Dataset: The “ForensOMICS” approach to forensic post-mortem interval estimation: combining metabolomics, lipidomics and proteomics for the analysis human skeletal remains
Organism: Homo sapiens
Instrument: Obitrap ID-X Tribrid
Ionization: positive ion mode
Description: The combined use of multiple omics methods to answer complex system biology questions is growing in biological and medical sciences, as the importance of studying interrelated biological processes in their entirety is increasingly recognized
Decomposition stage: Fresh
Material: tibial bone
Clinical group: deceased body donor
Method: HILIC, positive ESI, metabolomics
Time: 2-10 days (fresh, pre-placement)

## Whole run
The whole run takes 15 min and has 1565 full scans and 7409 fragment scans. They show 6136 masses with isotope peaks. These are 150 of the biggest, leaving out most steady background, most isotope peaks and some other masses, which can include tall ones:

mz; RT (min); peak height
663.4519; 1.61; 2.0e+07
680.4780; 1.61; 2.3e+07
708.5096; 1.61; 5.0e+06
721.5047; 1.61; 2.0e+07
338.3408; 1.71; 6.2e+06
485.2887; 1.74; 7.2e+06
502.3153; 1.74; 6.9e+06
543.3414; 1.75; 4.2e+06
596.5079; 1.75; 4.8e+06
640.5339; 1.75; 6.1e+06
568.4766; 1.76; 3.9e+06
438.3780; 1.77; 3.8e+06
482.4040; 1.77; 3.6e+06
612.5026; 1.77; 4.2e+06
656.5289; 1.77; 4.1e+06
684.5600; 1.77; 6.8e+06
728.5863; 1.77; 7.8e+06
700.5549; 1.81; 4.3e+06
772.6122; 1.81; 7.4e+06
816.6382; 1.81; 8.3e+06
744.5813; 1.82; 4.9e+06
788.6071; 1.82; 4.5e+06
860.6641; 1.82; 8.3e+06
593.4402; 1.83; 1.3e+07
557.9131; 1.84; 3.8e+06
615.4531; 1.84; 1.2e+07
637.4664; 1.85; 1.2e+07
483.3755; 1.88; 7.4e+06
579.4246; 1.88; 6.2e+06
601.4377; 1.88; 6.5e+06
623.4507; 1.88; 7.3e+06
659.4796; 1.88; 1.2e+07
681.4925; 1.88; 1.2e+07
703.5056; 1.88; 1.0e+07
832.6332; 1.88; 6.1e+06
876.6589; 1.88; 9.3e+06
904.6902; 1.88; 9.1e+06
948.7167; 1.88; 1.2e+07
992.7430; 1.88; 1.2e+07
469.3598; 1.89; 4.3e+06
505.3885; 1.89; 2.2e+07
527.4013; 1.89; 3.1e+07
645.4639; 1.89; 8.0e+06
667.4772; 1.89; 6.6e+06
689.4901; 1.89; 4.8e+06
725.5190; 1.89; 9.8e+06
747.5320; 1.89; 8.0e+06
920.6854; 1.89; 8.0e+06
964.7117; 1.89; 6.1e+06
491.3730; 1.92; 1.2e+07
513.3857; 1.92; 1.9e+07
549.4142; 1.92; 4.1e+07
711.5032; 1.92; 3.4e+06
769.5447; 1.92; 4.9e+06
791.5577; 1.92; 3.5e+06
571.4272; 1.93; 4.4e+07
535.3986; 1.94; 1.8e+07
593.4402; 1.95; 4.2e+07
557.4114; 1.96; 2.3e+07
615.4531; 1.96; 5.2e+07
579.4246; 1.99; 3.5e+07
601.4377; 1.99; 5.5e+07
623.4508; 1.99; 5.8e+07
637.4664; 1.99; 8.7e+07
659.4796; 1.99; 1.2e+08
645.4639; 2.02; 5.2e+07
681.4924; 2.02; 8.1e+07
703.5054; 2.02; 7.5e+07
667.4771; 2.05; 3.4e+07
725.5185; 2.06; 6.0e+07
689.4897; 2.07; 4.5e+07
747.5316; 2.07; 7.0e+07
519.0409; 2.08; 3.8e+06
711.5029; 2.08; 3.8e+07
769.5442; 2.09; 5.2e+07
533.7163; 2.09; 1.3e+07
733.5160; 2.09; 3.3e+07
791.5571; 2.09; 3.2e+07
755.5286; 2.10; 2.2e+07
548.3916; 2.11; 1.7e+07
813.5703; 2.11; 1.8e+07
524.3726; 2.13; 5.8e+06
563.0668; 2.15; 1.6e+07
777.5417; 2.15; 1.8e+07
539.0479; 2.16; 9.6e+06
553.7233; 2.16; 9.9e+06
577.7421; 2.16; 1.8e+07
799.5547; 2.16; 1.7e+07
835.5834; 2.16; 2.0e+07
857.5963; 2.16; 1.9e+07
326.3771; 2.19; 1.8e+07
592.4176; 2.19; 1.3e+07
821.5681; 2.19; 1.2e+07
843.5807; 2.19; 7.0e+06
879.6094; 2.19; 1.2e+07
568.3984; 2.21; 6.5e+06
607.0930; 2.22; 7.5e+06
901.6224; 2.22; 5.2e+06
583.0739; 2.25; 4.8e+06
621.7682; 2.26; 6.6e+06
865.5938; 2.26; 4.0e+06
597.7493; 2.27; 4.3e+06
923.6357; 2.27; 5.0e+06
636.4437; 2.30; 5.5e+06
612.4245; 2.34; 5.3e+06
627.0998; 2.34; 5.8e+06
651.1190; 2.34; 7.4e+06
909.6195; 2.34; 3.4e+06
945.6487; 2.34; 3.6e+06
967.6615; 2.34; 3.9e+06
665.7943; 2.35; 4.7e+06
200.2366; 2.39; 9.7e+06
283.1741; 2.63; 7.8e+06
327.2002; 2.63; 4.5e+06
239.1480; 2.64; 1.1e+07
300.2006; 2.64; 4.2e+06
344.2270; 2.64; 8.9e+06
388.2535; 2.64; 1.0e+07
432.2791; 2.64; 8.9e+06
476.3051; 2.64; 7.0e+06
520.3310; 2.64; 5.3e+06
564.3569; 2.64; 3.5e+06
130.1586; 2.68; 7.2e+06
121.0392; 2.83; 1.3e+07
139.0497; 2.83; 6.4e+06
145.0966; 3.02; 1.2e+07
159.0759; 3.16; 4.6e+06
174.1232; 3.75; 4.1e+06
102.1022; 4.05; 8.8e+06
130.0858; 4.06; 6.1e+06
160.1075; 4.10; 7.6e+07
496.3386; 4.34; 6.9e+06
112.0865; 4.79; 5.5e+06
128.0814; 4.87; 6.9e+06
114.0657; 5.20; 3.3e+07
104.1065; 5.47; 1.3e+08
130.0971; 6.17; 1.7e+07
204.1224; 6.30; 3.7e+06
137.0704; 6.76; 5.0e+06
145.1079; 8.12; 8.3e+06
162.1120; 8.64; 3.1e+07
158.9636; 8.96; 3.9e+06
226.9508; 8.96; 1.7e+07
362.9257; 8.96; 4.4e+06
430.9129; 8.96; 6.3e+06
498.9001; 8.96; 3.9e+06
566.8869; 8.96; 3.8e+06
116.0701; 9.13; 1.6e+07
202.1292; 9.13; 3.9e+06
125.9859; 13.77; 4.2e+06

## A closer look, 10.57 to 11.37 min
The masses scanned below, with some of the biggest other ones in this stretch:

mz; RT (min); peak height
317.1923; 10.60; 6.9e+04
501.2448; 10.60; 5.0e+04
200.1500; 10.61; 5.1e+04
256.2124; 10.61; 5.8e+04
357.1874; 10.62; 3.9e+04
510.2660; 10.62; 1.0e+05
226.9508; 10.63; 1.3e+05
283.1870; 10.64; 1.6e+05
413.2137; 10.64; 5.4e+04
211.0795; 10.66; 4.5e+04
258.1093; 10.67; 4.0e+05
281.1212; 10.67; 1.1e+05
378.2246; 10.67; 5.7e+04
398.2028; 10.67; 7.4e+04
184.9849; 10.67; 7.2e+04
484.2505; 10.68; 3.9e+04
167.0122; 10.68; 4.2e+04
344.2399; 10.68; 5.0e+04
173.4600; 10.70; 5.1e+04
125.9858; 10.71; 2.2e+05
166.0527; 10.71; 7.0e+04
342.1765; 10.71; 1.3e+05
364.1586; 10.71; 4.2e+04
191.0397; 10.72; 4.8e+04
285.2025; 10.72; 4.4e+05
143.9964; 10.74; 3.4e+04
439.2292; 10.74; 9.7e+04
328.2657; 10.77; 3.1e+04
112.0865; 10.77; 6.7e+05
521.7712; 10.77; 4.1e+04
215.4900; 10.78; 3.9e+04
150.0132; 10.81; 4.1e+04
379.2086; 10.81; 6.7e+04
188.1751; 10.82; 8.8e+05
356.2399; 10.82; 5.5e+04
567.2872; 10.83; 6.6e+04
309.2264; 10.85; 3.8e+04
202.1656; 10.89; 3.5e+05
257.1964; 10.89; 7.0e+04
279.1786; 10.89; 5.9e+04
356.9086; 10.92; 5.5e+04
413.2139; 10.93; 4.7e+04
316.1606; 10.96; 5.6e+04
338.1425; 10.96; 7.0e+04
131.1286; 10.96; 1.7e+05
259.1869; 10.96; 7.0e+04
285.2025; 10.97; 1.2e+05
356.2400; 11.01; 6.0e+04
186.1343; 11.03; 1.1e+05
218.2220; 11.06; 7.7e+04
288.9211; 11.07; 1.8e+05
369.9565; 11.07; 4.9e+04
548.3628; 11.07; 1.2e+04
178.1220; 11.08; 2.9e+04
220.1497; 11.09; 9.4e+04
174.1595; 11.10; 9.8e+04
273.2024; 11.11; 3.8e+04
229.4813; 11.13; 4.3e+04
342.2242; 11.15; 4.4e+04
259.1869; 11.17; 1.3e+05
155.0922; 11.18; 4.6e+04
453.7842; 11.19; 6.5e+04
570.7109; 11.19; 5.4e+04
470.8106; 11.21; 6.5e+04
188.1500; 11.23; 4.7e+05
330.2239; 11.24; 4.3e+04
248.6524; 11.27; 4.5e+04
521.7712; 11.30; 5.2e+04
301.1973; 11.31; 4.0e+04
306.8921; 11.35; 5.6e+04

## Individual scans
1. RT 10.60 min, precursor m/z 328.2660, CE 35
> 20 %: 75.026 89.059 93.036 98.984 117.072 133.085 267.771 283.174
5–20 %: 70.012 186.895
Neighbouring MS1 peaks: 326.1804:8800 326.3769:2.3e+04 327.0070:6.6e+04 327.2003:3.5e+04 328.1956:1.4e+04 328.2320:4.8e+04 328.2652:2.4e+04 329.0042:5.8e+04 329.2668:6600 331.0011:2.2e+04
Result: No formula scored well. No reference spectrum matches. The spectrum may be mixed.

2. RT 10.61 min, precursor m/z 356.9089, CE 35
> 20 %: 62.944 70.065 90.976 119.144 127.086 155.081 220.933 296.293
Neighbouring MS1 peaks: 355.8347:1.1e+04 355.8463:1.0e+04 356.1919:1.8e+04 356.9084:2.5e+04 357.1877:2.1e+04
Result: No formula scored well. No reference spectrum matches.

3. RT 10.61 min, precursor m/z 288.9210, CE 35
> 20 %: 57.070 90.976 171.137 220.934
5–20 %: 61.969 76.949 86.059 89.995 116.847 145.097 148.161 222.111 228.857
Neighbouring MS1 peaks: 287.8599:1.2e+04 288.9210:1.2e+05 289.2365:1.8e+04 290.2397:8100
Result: No formula scored well. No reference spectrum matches.

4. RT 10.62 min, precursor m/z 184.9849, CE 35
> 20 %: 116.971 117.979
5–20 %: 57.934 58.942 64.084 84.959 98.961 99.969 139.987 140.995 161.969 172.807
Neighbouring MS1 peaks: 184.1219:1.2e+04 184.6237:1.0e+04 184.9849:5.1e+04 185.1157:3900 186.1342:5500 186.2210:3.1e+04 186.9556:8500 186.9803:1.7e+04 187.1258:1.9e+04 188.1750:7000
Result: Reads as inorganic or metal-containing ion. Confidence 0.80.

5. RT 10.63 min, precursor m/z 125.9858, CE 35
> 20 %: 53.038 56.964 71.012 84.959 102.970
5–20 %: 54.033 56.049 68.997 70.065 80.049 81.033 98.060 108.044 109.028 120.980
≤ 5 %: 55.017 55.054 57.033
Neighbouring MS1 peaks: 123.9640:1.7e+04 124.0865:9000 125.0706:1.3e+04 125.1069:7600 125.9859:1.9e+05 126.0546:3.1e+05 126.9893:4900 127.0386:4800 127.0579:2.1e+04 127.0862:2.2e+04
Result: Reads as calcium adduct ion (CaC3H4NO2+). Confidence 0.65. The spectrum may be mixed.

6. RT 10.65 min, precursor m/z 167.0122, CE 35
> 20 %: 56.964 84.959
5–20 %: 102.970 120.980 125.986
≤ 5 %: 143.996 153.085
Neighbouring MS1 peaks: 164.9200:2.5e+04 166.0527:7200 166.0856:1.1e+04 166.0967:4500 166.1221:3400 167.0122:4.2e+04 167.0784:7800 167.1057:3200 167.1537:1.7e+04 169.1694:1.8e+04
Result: Reads as inorganic or metal-containing ion. Confidence 0.80.

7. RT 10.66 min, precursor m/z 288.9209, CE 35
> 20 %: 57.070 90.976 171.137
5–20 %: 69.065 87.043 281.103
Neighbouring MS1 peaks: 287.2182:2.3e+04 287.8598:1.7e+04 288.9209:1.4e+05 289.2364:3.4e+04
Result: No formula scored well. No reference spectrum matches.

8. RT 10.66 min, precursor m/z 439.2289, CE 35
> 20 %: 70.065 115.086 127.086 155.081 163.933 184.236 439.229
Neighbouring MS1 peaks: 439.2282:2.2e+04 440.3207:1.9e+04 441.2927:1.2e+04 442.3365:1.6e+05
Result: Ion formula probably C19H31N6O6+. Another ion of the same compound would help confirm this. Confidence 0.75.
Assigned peaks:
  70.065 = C4H8N+
  115.086 = C5H11N2O+
  127.086 = C6H11N2O+
  155.081 = C7H11N2O2+
  439.229 = C19H31N6O6+ precursor

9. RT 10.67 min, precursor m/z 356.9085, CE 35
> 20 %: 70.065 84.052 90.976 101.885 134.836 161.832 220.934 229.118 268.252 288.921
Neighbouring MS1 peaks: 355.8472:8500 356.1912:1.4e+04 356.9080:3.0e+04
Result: Reads as inorganic or metal-containing ion. Confidence 0.65.

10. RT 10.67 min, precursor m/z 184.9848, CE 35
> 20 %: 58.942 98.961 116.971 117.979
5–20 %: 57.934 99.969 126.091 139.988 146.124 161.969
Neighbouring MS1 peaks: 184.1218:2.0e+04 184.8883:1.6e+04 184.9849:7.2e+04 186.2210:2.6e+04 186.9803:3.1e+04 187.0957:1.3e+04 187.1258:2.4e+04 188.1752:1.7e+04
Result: Reads as inorganic or metal-containing ion. Confidence 0.80.

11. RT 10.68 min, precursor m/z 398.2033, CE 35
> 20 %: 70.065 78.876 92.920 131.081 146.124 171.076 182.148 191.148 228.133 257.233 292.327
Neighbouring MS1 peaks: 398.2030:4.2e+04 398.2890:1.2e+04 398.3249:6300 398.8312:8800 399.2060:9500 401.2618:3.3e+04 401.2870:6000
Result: The ion is C17H28N5O6+. A better scan would help confirm this.

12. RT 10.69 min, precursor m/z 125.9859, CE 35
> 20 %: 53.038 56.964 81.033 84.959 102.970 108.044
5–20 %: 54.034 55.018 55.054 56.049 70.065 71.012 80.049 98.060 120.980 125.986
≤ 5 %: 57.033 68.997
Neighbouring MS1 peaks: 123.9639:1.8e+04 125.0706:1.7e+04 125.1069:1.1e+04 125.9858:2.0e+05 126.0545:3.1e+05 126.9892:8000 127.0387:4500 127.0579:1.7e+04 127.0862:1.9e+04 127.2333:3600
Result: No formula scored well. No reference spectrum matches. The spectrum may be mixed.

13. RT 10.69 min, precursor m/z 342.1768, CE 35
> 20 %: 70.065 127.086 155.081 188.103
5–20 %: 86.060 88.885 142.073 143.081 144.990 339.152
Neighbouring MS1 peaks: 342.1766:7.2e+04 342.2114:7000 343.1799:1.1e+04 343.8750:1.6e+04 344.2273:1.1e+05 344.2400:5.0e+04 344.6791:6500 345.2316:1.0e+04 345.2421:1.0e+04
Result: No formula scored well. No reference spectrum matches.

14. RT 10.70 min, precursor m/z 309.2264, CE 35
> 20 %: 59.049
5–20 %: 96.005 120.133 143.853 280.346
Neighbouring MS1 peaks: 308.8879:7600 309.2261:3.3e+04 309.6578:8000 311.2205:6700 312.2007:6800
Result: Likely PPG (5), CC(O)COC(C)COC(C)COC(C)COC(C)CO (C15H32O6, [M+H]+). Confidence 0.79.
Ranked candidates for C15H32O6 [M+H]+:
  PPG (5), CC(O)COC(C)COC(C)COC(C)COC(C)CO, p=0.79
  none of these, p=0.21
Assigned peaks:
  59.049 = C3H7O+

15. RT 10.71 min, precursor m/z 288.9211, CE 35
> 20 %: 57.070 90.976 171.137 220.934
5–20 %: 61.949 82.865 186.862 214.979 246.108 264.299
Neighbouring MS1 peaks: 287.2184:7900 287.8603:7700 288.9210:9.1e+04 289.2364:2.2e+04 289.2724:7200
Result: No formula scored well. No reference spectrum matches.

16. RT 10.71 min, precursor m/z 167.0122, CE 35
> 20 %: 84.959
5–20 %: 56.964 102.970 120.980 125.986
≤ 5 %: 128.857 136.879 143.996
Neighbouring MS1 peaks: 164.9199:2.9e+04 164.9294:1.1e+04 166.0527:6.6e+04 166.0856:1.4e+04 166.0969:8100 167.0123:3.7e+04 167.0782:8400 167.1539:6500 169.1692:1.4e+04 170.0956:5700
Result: Reads as inorganic or metal-containing ion. Confidence 0.80.

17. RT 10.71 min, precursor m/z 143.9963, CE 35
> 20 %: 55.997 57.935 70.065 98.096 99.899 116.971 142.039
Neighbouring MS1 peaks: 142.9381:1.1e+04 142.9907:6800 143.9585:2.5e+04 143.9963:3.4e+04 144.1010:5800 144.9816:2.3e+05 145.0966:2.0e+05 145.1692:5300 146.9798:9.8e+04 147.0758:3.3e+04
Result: Reads as inorganic or metal-containing ion. A better scan would help confirm this. Confidence 0.78.

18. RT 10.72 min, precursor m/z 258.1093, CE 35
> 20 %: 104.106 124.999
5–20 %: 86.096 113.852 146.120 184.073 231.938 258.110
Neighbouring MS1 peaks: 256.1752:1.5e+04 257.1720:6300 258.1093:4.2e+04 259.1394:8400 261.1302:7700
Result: Candidate ion formulas, none certain: C8H21NO6P+, score 0.64. If C8H21NO6P+: fragments: 184.073 C5H15NO4P+, 124.999 C2H6O4P+, 104.106 C5H14NO+, 86.096 C5H12N+. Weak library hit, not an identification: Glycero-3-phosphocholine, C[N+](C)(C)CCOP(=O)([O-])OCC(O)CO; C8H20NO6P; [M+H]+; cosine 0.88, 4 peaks.

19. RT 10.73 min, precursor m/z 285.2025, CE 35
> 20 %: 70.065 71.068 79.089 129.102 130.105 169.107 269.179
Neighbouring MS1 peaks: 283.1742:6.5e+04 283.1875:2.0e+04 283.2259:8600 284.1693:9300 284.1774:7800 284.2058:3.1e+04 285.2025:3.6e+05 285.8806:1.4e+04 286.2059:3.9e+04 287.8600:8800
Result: Ion C12H25N6O2+, likely [M+H]+ of C12H24N6O2; structure open. Confidence 0.93. Class: Carboxylic acids and derivatives. A better scan would help confirm this.
Ranked candidates for C12H24N6O2 [M+H]+:
  NC(N)=NCCCC(N)C(=O)NCC(=O)N1CCCC1 (in silico), p=0.20
  none of these, p=0.80
Assigned peaks:
  70.065 = C4H8N+
  129.102 = C6H13N2O+ loss of C6H12N4O
  169.107 = C7H13N4O+ loss of C5H12N2O

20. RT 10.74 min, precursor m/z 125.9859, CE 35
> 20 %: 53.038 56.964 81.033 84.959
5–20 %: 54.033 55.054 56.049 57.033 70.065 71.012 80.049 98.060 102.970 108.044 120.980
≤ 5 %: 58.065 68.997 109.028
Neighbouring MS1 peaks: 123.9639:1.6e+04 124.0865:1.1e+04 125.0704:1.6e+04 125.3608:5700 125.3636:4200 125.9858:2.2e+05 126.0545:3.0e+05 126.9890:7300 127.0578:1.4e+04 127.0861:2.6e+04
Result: Reads as calcium adduct ion (CaC3H4NO2+). Confidence 0.65. The spectrum may be mixed.

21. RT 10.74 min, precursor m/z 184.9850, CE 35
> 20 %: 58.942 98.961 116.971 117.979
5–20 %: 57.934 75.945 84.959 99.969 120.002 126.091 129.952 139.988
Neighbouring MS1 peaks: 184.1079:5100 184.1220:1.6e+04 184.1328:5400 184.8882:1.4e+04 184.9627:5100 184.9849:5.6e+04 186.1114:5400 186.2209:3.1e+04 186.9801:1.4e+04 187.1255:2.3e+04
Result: Reads as inorganic or metal-containing ion. Confidence 0.80.

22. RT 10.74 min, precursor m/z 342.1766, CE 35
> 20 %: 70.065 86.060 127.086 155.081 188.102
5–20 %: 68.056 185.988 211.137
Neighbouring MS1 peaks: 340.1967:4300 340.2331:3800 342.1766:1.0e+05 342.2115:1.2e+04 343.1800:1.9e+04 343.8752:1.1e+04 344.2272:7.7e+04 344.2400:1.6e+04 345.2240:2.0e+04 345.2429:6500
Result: No formula scored well. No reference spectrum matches.

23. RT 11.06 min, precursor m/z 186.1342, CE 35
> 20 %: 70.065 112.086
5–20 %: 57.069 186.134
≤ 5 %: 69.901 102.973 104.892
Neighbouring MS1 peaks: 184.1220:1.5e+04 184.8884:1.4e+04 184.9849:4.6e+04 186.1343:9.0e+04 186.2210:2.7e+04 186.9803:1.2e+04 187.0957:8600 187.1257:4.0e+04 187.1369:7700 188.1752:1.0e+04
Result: Ion formula probably C7H16N5O+. Confidence 0.68.
Assigned peaks:
  57.069 = C4H9+ loss of C3H7N5O
  70.065 = C4H8N+ loss of C3H8N4O
  112.086 = C5H10N3+ loss of C2H6N2O
  186.134 = C7H16N5O+ precursor

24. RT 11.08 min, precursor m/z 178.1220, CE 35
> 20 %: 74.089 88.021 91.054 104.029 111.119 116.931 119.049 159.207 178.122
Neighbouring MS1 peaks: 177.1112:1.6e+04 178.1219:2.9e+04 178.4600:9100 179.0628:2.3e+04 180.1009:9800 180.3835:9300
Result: The ion is C11H16NO+.

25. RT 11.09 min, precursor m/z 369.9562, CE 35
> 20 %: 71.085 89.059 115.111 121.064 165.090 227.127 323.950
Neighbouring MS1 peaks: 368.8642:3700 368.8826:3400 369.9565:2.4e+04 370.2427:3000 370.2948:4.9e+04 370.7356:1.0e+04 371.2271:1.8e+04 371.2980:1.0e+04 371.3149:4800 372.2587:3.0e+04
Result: Precursor loses CH2O2 to 323.950. No formula scored well. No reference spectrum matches. The spectrum may be mixed.

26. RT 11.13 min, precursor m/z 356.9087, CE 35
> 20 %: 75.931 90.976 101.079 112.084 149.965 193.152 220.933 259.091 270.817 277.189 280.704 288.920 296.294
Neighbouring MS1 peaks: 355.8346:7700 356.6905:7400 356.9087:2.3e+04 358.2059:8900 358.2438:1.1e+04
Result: Reads as inorganic or metal-containing ion. A better scan would help confirm this. Confidence 0.78.

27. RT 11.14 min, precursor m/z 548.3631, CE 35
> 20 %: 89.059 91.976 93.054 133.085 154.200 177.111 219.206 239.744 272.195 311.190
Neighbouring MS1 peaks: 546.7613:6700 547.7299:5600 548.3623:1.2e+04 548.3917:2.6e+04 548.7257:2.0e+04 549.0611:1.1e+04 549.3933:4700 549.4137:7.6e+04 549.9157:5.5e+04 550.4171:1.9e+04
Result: Ion formula probably C24H54NO12+. This spectrum alone may not be enough to confirm it. The spectrum may be mixed.

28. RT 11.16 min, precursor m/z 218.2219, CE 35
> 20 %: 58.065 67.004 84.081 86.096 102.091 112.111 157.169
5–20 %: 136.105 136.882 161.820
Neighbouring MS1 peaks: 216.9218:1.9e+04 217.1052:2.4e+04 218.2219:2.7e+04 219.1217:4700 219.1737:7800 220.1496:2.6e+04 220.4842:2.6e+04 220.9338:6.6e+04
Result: Ion C11H28N3O+, likely [M+H]+ of C11H27N3O; structure open. Confidence 0.86.
Assigned peaks:
  58.065 = C3H8N+ loss of C8H20N2O
  84.081 = C5H10N+
  86.096 = C5H12N+ loss of C6H16N2O
  102.091 = C5H12NO+ loss of C6H16N2
  112.111 = C7H14N+
  157.169 = C9H21N2+ loss of C2H7NO

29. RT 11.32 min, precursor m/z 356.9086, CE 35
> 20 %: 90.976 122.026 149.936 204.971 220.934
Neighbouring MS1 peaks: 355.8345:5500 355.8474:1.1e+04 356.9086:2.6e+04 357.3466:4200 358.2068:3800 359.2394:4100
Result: Reads as inorganic or metal-containing ion. Confidence 0.65.

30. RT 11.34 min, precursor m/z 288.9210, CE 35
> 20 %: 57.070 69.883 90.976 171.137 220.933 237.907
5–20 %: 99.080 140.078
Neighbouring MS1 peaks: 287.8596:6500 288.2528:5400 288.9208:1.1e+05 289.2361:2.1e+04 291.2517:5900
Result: No formula scored well. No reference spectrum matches.

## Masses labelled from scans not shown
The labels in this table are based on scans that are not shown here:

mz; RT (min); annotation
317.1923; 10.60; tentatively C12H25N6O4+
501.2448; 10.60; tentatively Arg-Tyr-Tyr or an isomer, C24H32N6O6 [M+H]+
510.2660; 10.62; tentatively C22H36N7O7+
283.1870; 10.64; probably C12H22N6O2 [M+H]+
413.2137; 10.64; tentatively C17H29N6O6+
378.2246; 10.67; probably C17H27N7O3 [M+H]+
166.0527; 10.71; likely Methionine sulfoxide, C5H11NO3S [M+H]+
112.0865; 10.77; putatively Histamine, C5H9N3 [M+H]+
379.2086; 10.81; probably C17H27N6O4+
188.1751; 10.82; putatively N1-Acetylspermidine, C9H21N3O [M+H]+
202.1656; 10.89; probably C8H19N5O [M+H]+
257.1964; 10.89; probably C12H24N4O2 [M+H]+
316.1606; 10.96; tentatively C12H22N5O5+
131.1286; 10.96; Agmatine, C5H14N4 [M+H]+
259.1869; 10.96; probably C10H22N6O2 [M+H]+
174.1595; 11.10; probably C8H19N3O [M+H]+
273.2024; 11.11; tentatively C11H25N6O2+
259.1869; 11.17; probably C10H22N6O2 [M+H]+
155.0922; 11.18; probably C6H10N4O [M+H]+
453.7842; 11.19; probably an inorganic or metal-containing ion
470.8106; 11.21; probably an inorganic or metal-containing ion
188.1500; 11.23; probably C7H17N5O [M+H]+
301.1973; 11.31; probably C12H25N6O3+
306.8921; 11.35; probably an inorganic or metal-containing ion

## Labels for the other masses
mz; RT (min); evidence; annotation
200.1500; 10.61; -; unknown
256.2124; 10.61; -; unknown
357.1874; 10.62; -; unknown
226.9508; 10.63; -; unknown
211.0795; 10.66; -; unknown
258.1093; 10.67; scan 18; unknown
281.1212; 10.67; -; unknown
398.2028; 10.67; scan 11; probably C17H28N5O6+
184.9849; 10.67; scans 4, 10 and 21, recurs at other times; probably an inorganic or metal-containing ion (perhaps background, or a peak's tail)
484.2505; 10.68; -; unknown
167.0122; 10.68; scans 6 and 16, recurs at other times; probably an inorganic or metal-containing ion (perhaps background, or a peak's tail)
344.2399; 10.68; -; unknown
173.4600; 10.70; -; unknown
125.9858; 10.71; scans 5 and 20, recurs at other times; probably a calcium adduct ion (perhaps background, or a peak's tail)
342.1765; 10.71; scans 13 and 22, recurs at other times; unknown (perhaps background, or a peak's tail)
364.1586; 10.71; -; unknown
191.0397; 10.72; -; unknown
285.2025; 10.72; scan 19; probably C12H24N6O2 [M+H]+
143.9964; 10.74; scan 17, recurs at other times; probably an inorganic or metal-containing ion (perhaps background, or a peak's tail)
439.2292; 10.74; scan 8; tentatively C19H31N6O6+
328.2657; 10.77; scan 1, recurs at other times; unknown (perhaps background, or a peak's tail)
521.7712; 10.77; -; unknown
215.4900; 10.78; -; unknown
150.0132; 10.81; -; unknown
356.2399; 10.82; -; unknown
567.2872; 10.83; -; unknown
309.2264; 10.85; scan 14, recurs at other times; likely PPG (5), C15H32O6 [M+H]+, usually a lab contaminant (perhaps background, or a peak's tail)
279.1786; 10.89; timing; probably [M+Na]+ of the molecule that gives 257.1964 (C12H24N4O2)
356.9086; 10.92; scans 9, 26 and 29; probably an inorganic or metal-containing ion
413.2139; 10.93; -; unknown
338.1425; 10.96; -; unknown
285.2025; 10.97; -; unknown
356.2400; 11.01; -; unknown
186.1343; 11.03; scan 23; tentatively C7H16N5O+
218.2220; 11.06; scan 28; probably C11H27N3O [M+H]+
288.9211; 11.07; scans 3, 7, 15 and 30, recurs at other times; unknown (perhaps background, or a peak's tail)
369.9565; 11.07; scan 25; unknown
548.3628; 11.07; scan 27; tentatively C24H54NO12+ (the spectrum may be mixed)
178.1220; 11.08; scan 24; probably C11H16NO+
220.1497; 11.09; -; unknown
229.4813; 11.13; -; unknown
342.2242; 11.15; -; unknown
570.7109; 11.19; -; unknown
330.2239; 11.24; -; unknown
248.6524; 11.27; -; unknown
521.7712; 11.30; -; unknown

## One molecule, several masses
- At 10.89 min, 2 masses probably come from one molecule, C12H24N4O2: 257.1964 [M+H]+ and 279.1786 [M+Na]+.